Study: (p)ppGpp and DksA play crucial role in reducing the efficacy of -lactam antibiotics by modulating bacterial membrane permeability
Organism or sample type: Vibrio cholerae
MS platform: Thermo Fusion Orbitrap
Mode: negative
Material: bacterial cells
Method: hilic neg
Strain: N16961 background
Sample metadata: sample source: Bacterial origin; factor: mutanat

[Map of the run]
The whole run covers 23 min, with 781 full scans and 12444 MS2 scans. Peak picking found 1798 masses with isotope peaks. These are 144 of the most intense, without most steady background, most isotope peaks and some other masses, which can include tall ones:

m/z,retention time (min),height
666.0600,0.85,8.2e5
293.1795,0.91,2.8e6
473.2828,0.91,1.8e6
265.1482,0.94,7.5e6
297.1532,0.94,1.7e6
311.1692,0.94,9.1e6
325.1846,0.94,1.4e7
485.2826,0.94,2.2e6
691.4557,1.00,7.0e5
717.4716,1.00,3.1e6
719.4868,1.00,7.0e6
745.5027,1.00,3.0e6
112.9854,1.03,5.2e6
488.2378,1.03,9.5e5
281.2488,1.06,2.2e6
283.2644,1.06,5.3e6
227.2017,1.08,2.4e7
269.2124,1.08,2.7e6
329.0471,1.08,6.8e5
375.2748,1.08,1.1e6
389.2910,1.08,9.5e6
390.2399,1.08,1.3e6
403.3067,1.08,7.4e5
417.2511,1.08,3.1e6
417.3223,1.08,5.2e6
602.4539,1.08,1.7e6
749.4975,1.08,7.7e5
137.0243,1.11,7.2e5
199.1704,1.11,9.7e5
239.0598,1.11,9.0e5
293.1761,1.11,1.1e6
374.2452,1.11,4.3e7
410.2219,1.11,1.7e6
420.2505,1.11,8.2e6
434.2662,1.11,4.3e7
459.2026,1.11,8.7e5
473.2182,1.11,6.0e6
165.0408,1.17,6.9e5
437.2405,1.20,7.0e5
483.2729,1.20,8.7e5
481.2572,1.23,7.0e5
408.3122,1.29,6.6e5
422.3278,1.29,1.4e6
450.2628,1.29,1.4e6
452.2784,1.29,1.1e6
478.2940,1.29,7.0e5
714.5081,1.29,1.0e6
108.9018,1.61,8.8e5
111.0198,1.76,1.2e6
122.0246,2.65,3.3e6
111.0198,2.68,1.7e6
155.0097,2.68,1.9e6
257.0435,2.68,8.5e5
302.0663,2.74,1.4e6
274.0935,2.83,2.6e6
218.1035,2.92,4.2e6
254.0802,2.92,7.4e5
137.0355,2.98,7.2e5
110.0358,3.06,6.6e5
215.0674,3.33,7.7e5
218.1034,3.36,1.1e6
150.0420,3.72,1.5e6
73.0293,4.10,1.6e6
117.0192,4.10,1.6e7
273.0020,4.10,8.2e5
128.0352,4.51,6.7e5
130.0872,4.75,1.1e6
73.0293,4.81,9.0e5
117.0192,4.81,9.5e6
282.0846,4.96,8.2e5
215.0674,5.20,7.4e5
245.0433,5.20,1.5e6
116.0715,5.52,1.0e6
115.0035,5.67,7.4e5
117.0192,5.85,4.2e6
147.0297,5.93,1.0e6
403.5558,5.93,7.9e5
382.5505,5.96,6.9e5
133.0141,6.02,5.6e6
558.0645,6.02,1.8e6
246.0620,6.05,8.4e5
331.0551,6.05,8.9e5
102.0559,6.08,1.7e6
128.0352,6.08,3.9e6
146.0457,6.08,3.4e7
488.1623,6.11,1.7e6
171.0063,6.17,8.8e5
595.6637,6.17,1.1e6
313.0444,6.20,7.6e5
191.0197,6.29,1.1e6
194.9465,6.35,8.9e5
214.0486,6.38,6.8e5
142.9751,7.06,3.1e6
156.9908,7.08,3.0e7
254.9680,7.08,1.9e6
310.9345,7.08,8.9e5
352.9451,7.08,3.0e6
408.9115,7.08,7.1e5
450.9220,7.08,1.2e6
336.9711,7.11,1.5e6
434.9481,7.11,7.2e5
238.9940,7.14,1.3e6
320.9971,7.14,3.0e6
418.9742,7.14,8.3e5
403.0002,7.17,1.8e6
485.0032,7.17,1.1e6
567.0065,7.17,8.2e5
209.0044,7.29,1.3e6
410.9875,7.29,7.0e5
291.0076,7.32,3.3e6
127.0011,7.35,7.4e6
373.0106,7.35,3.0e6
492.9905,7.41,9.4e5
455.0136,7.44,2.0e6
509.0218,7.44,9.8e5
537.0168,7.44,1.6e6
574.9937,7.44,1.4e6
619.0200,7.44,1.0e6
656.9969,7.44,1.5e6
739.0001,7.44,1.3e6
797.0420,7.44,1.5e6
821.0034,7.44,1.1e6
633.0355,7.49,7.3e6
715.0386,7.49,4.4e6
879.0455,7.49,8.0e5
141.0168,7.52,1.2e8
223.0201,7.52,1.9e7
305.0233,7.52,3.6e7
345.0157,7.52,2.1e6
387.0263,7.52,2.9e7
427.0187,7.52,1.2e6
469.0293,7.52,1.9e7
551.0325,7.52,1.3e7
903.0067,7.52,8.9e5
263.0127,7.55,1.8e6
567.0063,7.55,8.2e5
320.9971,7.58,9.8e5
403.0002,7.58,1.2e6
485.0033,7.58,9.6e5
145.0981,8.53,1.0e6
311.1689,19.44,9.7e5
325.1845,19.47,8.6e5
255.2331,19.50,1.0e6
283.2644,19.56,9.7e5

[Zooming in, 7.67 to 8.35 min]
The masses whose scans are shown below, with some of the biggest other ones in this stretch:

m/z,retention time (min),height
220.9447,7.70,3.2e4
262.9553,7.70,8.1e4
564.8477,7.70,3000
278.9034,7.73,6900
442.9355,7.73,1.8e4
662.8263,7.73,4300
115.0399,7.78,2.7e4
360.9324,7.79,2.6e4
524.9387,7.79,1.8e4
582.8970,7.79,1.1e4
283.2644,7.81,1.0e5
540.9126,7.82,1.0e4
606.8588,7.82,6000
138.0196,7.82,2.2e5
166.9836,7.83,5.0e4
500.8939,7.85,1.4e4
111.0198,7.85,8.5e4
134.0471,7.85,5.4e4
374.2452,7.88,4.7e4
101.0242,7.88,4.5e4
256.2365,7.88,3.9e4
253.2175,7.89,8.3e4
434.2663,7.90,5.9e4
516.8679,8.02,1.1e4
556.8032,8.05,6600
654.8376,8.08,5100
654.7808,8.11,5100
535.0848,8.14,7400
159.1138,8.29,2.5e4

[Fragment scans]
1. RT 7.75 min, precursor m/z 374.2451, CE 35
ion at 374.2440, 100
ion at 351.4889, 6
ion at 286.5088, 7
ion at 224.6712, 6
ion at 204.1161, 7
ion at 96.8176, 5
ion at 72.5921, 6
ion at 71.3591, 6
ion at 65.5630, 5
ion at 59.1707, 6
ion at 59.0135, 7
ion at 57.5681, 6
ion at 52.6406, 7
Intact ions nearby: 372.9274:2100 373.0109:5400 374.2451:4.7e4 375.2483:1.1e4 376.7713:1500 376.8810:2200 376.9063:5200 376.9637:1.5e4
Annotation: Ion formula probably C21H32N3O3-. Another ion of the same compound would help confirm this.

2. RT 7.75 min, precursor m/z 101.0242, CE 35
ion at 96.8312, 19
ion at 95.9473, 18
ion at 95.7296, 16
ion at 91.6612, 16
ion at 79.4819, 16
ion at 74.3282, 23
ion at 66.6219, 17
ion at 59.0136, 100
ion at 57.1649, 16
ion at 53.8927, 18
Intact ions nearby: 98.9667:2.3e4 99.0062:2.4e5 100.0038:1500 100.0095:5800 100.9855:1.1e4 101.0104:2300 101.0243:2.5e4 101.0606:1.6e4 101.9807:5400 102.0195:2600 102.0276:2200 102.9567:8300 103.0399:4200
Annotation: Ion formula C4H5O3-; adduct and structure open. A better scan would help confirm this. Much of the strong signal is not assigned to this ion. The spectrum may be mixed.

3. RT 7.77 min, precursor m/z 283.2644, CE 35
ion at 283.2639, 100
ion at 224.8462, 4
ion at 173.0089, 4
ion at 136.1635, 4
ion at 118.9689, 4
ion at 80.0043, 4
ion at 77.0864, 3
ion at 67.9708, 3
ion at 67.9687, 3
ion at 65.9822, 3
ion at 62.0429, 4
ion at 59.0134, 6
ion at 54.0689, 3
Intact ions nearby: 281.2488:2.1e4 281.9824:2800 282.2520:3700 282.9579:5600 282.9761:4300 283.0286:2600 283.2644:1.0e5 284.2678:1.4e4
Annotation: Ion formula C18H35O2-; adduct and structure open.

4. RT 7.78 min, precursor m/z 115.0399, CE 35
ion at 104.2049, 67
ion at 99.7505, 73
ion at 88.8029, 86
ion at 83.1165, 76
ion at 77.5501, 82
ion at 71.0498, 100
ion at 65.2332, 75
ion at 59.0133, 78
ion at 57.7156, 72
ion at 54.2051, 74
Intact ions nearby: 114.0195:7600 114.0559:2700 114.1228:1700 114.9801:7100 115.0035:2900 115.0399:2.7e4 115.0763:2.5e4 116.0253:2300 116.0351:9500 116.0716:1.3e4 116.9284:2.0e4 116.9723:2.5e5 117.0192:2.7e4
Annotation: Ion formula C5H7O3-; adduct and structure open. Much of the strong signal is not assigned to this ion. The spectrum may be mixed.

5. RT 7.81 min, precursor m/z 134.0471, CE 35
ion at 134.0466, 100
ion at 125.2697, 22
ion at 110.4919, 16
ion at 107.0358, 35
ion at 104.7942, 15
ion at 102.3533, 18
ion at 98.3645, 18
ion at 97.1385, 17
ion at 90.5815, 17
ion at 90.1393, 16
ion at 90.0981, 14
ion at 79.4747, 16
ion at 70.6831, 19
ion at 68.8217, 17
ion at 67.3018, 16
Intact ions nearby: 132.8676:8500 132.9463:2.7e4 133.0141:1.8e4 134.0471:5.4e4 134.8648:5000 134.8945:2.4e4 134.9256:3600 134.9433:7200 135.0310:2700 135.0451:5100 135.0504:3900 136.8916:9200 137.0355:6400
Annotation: Ion formula C5H4N5-; adduct and structure open. A better scan would help confirm this. Much of the strong signal is not assigned to this ion.

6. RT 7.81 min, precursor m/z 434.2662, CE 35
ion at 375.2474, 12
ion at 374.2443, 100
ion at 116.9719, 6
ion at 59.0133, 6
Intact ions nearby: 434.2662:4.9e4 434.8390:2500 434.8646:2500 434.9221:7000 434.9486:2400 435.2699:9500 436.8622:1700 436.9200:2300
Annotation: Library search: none. Ranked ion formulas (unconfirmed): C23H36N3O5-, score 0.47. Mass differences fit C2H4O2 to 374.2443.

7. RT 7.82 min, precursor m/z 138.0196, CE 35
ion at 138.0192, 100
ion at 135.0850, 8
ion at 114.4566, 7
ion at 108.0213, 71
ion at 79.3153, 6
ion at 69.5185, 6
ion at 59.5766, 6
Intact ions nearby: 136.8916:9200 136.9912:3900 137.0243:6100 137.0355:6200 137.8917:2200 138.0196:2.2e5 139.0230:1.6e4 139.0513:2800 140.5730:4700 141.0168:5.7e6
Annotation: Ion formula C6H4NO3-; adduct and structure open. A better scan would help confirm this.

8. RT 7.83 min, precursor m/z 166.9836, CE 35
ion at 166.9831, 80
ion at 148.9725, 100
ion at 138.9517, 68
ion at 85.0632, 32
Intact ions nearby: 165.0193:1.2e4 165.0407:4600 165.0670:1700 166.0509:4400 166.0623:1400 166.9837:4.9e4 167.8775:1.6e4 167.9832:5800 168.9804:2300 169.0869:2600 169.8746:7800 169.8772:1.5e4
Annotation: Reads as inorganic or metal-containing ion. A better scan would help confirm this.

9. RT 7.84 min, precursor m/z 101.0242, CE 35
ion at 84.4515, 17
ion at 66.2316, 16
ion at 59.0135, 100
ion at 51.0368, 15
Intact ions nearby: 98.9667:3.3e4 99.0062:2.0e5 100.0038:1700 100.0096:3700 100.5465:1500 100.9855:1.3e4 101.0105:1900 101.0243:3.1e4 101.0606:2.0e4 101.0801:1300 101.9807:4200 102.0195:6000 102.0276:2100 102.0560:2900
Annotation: Ion C4H5O3-, likely [M-H]- of C4H6O3; structure open. A better scan would help confirm this. The spectrum may be mixed.
Chance of each structure for C4H6O3 [M-H]-:
Acetic anhydride, CC(=O)OC(C)=O 20%
4-hydroxy-4-methyloxetan-2-one, CC1(O)CC(=O)O1 3%
not listed 77%

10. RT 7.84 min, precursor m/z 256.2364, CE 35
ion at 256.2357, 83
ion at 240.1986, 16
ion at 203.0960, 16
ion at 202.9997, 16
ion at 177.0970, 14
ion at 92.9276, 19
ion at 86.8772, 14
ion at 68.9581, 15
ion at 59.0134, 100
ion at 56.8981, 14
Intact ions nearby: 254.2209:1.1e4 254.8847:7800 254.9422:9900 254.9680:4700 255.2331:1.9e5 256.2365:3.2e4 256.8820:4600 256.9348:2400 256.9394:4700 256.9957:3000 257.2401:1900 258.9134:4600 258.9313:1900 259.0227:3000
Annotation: Ion formula C16H31O2-; adduct and structure open. The selected precursor is its M+1 isotope peak.

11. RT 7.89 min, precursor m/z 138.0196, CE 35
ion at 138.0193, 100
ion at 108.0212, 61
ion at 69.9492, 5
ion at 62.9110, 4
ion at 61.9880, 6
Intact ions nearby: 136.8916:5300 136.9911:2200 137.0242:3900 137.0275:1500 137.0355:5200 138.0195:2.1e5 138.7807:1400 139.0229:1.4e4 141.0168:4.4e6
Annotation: Ion C6H4NO3-, likely [M-H]- of C6H5NO3; structure open.

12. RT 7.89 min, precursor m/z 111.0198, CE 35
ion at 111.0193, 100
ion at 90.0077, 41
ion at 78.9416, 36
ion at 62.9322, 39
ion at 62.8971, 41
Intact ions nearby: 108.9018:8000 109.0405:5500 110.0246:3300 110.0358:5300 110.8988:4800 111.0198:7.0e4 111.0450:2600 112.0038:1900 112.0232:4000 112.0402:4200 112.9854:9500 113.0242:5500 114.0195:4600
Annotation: Reads as inorganic or metal-containing ion.

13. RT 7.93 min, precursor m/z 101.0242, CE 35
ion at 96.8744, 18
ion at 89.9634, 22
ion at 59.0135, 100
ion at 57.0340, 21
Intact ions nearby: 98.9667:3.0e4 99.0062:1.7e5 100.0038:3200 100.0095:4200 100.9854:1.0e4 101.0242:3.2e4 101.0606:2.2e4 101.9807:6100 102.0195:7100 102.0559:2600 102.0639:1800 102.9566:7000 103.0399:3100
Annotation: Peaks explained: 59.0135 C2H3O2-, 57.0340 C3H5O-. Ion formula probably C4H5O3-.

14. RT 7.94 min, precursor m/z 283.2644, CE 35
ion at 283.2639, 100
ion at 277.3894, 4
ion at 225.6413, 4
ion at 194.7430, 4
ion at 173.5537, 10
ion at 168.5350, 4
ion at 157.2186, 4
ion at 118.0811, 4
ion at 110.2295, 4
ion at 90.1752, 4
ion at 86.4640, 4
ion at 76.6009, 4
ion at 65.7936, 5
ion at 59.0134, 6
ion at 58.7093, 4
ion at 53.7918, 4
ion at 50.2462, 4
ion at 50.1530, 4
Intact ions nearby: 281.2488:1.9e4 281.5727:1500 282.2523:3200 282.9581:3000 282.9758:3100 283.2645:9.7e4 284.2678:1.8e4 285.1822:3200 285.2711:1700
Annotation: Ion formula C18H35O2-; adduct and structure open. A better scan would help confirm this.

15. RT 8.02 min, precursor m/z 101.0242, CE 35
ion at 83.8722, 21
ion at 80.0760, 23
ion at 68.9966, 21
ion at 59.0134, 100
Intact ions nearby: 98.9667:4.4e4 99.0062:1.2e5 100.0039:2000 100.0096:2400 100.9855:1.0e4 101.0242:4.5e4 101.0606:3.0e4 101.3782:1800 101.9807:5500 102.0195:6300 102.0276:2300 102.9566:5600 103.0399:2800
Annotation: Ion C4H5O3-, likely [M-H]- of C4H6O3; structure open. A better scan would help confirm this.
Chance of each structure for C4H6O3 [M-H]-:
Acetic anhydride, CC(=O)OC(C)=O 18%
3,4-dihydroxybut-3-en-2-one, CC(=O)C(O)=CO 15%
Methyl pyruvate, COC(=O)C(C)=O 3%
not listed 64%

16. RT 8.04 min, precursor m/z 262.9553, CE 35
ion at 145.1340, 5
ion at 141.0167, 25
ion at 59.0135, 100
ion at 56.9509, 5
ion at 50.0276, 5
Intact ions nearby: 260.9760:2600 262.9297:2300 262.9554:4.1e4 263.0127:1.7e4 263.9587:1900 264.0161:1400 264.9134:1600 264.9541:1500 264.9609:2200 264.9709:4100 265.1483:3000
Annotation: Probably not a sample metabolite as such: salt cluster ion, C4H4O6ClF3Na-.

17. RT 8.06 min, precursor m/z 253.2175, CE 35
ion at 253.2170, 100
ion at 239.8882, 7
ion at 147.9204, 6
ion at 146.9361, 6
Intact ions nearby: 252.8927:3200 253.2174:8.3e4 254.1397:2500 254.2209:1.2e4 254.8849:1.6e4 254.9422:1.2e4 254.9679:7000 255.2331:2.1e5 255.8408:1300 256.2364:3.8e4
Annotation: Ion formula probably C16H29O2-.

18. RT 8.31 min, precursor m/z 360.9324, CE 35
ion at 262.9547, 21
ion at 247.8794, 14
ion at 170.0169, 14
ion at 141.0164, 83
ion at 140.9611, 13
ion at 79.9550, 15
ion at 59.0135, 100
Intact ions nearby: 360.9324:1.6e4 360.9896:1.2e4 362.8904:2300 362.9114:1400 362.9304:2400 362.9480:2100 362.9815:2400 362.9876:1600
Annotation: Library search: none. No confident formula. Mass differences fit H3PO4 to 262.9547.

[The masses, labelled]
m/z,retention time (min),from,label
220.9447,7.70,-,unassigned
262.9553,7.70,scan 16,probably a salt cluster ion
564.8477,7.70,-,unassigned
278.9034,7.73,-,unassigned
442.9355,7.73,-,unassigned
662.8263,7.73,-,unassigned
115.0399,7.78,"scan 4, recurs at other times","probably C5H7O3- (the spectrum may be mixed) (perhaps background, or a peak's tail)"
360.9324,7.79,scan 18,unassigned
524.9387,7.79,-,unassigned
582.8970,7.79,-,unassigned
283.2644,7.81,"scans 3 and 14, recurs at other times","probably C18H35O2- (perhaps background, or a peak's tail)"
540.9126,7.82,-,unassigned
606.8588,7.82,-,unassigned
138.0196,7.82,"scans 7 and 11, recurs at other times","probably C6H5NO3 [M-H]- (perhaps background, or a peak's tail)"
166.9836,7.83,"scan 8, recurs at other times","probably an inorganic or metal-containing ion (perhaps background, or a peak's tail)"
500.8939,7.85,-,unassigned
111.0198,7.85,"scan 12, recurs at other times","probably an inorganic or metal-containing ion (perhaps background, or a peak's tail)"
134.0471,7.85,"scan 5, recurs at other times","probably C5H4N5- (the spectrum may be mixed) (perhaps background, or a peak's tail)"
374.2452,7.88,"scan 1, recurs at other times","tentatively C21H32N3O3- (perhaps background, or a peak's tail)"
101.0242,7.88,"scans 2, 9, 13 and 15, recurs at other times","probably C4H6O3 [M-H]- (the spectrum may be mixed) (perhaps background, or a peak's tail)"
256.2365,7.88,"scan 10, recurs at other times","perhaps an isotope peak of C16H31O2- (perhaps background, or a peak's tail)"
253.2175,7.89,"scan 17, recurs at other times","tentatively C16H29O2- (perhaps background, or a peak's tail)"
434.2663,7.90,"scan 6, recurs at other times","unassigned (perhaps background, or a peak's tail)"
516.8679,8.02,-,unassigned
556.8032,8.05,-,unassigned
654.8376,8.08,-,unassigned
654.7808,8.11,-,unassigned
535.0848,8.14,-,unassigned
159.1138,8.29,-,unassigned